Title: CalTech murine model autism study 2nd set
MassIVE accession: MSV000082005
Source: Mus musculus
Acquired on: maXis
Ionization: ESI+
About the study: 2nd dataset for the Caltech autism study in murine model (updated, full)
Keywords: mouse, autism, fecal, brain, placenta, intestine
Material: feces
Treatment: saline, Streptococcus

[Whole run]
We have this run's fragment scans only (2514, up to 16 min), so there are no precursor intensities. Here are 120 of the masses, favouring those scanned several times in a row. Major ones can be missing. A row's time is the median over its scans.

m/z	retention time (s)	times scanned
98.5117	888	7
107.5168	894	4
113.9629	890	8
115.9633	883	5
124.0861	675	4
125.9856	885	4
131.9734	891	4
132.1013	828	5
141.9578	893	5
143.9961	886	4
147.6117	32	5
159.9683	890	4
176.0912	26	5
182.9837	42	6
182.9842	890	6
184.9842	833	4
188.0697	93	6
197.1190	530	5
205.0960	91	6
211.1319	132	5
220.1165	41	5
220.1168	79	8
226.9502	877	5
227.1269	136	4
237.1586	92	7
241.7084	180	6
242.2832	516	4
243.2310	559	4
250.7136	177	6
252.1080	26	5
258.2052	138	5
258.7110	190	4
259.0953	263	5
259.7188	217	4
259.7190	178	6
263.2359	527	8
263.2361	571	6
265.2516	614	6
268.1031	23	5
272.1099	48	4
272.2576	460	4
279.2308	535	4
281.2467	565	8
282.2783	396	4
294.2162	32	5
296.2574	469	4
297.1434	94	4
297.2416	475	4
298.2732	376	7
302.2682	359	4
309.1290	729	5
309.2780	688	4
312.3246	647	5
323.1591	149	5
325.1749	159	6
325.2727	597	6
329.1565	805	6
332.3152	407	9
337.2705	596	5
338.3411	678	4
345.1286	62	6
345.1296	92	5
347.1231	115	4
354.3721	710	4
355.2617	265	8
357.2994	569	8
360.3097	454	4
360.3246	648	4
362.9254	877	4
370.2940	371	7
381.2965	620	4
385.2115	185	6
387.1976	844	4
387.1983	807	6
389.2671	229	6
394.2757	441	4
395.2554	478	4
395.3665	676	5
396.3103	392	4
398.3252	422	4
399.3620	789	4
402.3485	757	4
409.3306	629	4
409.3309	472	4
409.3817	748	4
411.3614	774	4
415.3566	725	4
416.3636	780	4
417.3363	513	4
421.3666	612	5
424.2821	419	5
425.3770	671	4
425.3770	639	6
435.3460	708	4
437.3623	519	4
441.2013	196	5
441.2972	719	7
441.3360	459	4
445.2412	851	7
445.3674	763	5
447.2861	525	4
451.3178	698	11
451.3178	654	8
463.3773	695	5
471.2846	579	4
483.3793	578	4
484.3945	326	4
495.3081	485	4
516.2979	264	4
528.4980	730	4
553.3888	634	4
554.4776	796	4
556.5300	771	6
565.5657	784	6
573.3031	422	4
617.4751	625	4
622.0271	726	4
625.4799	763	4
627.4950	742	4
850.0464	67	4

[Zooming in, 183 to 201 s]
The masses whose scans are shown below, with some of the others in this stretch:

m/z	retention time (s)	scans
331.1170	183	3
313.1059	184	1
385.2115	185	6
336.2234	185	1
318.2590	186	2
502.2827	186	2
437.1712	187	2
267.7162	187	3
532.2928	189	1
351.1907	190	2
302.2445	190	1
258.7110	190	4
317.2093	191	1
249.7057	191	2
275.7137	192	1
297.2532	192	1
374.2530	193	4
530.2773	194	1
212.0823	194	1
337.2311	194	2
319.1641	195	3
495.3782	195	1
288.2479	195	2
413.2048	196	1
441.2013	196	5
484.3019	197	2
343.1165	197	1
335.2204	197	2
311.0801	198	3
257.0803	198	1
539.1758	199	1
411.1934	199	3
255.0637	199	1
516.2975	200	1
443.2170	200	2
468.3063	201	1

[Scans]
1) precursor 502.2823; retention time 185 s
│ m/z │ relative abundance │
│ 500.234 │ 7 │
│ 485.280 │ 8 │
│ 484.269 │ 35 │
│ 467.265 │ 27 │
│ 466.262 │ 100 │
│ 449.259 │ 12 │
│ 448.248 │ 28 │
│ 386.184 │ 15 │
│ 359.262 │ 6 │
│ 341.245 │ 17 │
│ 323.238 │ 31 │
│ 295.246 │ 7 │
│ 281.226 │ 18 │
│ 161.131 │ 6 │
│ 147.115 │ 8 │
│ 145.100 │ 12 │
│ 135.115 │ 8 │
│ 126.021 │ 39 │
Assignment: Likely formula C25H43NO7S ([M+H]+, ion C25H44NO7S+).
Candidates for C25H43NO7S [M+H]+, with the chance of each: 14% CC(CC(=O)NCCS(=O)(=O)O)C1CCC2C3C(O)C(O)C4CC(O)CCC4(C)C3CCC12C (in silico) | 6% CC(CC(=O)NCCS(=O)(=O)O)C1CCC2C3C(O)CC4CC(O)CCC4(C)C3CC(O)C12C | 80% none of these
Peak assignments: 484.269: C25H42NO6S+ | 466.262: C25H40NO5S+ | 449.259: C25H39NO4S+• | 448.248: C25H38NO4S+ | 341.245: C23H33O2+ | 323.238: C20H35OS+ | 161.131: C12H17+ | 147.115: C11H15+ | 145.100: C11H13+ | 126.021: C2H8NO3S+

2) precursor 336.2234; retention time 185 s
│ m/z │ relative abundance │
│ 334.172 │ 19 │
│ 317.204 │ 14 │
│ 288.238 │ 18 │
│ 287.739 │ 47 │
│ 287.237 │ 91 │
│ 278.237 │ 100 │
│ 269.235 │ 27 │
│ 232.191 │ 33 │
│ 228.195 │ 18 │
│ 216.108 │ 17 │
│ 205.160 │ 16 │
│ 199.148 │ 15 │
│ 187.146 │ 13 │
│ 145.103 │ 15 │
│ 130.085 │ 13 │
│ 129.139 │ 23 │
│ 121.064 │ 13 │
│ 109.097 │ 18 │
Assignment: Small ions: 130.085 C6H12NO2+, 129.139 C7H17N2+, 121.064 C8H9O+.

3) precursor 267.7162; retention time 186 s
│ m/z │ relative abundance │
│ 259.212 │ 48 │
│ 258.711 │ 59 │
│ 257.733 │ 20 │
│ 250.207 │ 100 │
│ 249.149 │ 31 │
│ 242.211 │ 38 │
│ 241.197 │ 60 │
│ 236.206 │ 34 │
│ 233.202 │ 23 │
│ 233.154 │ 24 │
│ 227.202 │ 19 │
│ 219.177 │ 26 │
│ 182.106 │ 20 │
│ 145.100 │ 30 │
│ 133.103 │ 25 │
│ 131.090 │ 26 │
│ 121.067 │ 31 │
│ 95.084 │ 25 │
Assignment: Unknown.

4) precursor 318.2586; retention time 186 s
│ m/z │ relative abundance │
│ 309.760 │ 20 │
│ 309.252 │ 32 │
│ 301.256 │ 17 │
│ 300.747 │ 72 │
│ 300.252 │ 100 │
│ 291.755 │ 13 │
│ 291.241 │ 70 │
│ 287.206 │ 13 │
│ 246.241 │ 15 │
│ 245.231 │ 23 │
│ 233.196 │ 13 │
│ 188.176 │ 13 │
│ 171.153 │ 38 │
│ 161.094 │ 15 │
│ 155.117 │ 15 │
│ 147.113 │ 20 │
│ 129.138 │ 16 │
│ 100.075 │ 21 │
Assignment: Small ions: 129.138 C7H17N2+, 100.075 C5H10NO+.

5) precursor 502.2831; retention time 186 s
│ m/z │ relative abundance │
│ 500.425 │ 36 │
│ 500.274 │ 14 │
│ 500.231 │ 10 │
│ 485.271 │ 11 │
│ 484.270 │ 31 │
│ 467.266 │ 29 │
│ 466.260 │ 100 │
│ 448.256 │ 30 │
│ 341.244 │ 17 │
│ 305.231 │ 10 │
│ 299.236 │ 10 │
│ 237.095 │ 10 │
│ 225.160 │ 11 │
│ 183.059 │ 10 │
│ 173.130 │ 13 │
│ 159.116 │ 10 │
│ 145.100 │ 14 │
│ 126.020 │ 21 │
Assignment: Ion formula probably C25H44NO7S+.
Candidates for C25H43NO7S [M+H]+, with the chance of each: 13% CC(CC(=O)NCCS(=O)(=O)O)C1CCC2C3C(O)CC4CC(O)CCC4(C)C3CC(O)C12C | 4% COC(=O)CCC(C)C1CCC2C3C(NS(=O)(=O)O)C(O)C4CC(O)CCC4(C)C3CCC12C | 83% none of these
Peak assignments: 484.270: C25H42NO6S+ | 466.260: C25H40NO5S+ | 341.244: C23H33O2+ | 305.231: C16H33O5+ | 299.236: C21H31O+ | 237.095: C9H17O7+ | 159.116: C12H15+ | 145.100: C11H13+

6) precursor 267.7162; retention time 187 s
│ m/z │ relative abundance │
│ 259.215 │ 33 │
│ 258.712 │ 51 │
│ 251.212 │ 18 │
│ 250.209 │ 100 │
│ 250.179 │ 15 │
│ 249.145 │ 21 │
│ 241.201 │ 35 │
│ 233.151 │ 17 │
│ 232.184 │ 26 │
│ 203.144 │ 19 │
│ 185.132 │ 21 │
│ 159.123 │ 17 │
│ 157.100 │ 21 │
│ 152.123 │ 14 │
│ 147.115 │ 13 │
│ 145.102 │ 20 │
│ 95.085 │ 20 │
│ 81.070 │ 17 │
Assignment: Unassigned.

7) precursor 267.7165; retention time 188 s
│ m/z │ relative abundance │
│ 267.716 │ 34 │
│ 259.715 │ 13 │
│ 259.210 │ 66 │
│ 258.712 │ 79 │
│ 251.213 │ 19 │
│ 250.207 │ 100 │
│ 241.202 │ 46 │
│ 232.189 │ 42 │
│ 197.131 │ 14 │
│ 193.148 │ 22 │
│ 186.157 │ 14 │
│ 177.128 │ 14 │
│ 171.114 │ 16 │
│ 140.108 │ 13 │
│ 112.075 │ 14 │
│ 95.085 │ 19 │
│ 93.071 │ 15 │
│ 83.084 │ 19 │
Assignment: No confident match or formula.

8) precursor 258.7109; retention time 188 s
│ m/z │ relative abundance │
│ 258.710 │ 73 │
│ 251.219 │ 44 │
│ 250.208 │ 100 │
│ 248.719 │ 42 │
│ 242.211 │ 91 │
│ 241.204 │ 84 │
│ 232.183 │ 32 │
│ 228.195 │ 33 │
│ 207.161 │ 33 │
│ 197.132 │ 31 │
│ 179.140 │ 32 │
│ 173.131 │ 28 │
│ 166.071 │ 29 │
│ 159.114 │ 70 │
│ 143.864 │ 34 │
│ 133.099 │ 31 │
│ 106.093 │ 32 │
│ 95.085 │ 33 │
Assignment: No confident match or formula.

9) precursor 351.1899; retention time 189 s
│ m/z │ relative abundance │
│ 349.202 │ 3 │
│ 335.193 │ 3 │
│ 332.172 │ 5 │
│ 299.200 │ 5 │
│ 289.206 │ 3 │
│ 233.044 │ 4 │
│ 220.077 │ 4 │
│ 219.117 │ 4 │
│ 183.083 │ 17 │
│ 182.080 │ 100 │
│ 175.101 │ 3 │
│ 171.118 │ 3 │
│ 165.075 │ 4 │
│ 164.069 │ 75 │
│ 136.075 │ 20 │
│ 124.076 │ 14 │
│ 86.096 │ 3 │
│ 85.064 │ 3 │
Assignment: Likely formula C18H26N2O5 ([M+H]+, ion C18H27N2O5+). This scan alone may not settle the call.
Peak assignments: 182.080: C9H12NO3+ | 136.075: C8H10NO+ | 124.076: C7H10NO+

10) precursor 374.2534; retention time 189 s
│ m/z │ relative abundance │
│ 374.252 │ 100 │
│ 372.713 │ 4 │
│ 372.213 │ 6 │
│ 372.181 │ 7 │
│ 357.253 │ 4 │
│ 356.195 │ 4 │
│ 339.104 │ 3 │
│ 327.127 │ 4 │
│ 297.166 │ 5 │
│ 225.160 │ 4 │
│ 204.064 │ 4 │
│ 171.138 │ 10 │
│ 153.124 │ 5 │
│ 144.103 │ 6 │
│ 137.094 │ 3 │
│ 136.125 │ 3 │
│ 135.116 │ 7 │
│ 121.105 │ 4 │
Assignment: Small ions: 171.138 C10H19O2+, 135.116 C10H15+.

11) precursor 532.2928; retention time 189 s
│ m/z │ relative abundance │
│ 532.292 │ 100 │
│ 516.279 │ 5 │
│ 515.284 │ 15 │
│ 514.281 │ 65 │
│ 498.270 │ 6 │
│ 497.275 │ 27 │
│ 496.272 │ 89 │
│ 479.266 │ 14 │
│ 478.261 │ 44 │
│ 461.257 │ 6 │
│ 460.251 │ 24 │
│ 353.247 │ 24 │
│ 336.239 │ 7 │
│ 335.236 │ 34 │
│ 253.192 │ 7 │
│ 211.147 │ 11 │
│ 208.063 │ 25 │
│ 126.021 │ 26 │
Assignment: Likely formula C26H45NO8S ([M+H]+, ion C26H46NO8S+). Class: Steroids and steroid derivatives.
Peak assignments: 532.292: C26H46NO8S+ (precursor) | 514.281: C26H44NO7S+ | 496.272: C26H42NO6S+ | 478.261: C26H40NO5S+ | 460.251: C26H38NO4S+ | 353.247: C24H33O2+ | 335.236: C24H31O+ | 211.147: C16H19+ | 208.063: C7H14NO4S+ | 126.021: C2H8NO3S+

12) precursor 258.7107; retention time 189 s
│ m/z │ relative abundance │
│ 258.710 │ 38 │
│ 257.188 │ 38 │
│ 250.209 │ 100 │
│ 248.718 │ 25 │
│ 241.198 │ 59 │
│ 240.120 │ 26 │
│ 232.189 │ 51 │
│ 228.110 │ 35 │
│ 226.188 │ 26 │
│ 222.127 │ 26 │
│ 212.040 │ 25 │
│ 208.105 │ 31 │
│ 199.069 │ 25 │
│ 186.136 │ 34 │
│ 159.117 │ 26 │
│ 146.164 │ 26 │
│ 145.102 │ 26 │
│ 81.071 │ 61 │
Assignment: Not annotated.

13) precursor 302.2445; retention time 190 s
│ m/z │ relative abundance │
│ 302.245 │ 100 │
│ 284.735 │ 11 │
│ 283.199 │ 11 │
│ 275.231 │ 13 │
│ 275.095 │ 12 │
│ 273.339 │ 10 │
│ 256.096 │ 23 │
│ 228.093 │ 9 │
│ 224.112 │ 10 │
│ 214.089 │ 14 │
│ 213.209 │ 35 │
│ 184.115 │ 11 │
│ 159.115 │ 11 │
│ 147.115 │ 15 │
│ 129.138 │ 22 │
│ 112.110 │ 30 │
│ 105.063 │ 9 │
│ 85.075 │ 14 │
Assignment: Small ions: 129.138 C7H17N2+.

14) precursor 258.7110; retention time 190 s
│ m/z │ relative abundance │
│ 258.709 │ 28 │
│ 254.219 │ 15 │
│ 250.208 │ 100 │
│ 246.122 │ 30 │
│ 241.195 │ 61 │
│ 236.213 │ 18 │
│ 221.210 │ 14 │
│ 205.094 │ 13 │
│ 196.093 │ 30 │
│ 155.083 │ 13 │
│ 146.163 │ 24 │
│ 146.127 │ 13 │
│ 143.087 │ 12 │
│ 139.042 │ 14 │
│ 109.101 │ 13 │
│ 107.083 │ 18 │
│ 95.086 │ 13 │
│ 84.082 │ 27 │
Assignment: Not annotated.

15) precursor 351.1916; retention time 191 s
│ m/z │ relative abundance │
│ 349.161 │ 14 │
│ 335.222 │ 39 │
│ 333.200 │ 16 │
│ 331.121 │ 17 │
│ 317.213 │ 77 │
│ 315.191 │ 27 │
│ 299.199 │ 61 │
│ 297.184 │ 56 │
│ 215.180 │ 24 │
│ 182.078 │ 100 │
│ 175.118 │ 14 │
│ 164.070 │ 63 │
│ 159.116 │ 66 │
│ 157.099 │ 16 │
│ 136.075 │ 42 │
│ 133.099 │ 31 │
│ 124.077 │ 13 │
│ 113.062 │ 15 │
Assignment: Ion formula probably C18H27N2O5+. This scan alone may not settle the call.

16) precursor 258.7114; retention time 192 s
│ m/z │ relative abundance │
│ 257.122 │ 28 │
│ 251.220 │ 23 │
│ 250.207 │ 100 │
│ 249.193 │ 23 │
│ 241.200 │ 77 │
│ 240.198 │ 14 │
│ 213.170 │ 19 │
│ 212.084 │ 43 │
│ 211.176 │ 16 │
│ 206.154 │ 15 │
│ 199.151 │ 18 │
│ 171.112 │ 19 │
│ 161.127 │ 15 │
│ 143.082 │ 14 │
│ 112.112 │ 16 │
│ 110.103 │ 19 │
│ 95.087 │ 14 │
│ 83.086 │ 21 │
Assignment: Unassigned.

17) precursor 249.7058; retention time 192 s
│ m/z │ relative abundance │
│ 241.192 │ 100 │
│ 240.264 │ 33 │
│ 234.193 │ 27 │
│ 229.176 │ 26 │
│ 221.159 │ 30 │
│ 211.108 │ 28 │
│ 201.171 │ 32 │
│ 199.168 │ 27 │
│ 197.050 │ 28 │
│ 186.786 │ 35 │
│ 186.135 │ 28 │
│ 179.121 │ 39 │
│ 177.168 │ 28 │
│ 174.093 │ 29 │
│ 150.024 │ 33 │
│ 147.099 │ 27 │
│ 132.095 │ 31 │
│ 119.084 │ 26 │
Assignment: No annotation.

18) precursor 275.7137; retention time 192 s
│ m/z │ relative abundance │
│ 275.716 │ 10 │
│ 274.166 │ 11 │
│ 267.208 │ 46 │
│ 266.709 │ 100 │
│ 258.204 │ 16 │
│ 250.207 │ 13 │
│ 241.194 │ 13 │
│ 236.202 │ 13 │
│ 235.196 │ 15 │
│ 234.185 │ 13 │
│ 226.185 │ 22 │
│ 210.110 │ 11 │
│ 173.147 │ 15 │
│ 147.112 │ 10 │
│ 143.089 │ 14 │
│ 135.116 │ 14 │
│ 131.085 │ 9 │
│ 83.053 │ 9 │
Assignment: Unknown.

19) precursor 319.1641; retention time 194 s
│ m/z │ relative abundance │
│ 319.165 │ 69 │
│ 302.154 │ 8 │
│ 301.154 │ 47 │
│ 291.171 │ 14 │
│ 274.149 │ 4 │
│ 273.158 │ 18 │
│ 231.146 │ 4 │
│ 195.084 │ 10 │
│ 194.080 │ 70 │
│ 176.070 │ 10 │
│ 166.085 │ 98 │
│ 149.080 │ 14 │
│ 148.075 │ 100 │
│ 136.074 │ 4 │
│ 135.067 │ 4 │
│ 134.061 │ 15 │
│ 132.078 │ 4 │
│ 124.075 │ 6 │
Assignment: Likely formula C17H22N2O4 ([M+H]+, ion C17H23N2O4+).
Peak assignments: 319.165: C17H23N2O4+ (precursor) | 301.154: C17H21N2O3+ | 273.158: C16H21N2O2+ | 194.080: C10H12NO3+ | 176.070: C10H10NO2+ | 166.085: C9H12NO2+ | 148.075: C9H10NO+ | 136.074: C8H10NO+ | 124.075: C7H10NO+

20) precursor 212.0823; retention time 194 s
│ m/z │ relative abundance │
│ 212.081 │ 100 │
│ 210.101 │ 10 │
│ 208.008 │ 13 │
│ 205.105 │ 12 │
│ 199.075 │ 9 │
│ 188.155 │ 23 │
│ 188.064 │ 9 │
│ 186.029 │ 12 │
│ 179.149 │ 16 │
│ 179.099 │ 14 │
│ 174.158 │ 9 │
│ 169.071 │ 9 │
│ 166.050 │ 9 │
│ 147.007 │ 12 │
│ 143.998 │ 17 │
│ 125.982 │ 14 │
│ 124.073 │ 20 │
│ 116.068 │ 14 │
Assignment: No confident match or formula.

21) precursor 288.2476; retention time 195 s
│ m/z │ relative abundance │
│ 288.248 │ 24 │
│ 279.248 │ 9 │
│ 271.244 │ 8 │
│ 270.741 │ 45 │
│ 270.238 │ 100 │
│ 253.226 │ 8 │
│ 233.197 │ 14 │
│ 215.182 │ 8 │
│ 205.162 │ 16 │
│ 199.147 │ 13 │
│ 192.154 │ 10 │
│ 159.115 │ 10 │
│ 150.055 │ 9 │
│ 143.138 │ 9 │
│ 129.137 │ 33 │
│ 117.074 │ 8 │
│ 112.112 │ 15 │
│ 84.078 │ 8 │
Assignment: Small ions: 112.112 C7H14N+.

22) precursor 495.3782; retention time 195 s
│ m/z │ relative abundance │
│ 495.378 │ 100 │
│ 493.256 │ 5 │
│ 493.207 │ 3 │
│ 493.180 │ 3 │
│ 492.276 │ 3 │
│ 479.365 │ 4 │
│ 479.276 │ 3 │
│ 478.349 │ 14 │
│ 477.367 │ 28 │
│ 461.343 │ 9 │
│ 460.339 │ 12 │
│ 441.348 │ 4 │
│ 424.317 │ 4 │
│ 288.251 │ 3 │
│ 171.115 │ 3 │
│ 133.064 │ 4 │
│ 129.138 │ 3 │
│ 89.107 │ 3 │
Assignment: Composition C28H51N2O5+; not identified further.
Peak assignments: 495.378: C28H51N2O5+ (precursor) | 478.349: C28H48NO5+ | 477.367: C28H49N2O4+ | 460.339: C28H46NO4+ | 424.317: C25H44O5+• | 288.251: C16H34NO3+ | 133.064: C9H9O+ | 129.138: C7H17N2+ | 89.107: C4H13N2+

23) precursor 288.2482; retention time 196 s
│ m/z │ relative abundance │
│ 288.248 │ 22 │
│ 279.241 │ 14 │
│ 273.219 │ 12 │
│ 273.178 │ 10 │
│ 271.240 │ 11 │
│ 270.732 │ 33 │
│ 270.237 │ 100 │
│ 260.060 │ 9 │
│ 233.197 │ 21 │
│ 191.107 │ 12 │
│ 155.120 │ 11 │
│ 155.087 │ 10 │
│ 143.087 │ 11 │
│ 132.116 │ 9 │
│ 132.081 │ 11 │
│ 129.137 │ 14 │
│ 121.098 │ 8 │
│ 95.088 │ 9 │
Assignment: Precursor loses H2O to 270.237.

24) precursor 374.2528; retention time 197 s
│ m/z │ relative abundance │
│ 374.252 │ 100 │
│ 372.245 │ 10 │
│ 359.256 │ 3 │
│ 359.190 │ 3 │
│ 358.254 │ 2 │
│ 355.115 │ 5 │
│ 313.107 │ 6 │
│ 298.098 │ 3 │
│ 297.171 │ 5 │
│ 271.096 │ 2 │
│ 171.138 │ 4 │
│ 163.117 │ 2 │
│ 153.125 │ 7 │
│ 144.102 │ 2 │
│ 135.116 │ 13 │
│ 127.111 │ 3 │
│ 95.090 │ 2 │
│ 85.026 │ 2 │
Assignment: Small ions: 171.138 C10H19O2+, 135.116 C10H15+, 127.111 C8H15O+.

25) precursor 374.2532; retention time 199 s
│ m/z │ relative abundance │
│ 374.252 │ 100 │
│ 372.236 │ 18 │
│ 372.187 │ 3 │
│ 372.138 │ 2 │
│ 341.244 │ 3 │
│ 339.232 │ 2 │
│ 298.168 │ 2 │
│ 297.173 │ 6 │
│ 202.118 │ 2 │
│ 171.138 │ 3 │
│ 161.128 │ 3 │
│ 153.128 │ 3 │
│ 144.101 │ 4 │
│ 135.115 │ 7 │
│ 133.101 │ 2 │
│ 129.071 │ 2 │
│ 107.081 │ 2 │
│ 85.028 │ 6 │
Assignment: Small ions: 171.138 C10H19O2+, 133.101 C10H13+, 107.081 C3H11N2O2+, 85.028 C4H5O2+.

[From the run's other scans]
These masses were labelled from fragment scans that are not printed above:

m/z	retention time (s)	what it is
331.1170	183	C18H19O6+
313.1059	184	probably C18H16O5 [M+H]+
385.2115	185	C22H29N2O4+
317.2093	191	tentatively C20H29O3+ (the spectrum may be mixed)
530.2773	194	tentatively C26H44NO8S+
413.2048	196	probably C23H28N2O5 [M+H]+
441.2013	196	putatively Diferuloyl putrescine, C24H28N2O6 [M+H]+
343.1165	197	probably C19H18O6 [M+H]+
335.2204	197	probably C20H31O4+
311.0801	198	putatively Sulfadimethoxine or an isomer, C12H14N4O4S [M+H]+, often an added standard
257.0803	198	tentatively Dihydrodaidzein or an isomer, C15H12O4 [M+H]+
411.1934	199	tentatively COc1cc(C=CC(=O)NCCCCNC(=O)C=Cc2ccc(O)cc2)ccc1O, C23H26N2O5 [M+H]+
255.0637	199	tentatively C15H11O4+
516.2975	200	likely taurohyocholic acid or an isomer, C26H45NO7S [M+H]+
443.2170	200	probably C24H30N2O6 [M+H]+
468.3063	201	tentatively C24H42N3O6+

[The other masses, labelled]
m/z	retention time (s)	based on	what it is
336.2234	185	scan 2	unknown
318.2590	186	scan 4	unknown
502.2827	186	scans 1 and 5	probably C25H43NO7S [M+H]+
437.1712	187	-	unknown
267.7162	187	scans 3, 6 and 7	unknown
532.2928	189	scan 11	probably C26H45NO8S [M+H]+
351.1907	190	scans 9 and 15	probably C18H26N2O5 [M+H]+
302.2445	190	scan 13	unknown
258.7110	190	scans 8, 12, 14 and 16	unknown
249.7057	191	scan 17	unknown
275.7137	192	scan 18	unknown
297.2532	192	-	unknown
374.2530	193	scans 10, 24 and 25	unknown
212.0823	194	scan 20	unknown
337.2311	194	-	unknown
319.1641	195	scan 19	probably C17H22N2O4 [M+H]+
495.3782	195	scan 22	C28H51N2O5+
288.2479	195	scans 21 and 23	unknown
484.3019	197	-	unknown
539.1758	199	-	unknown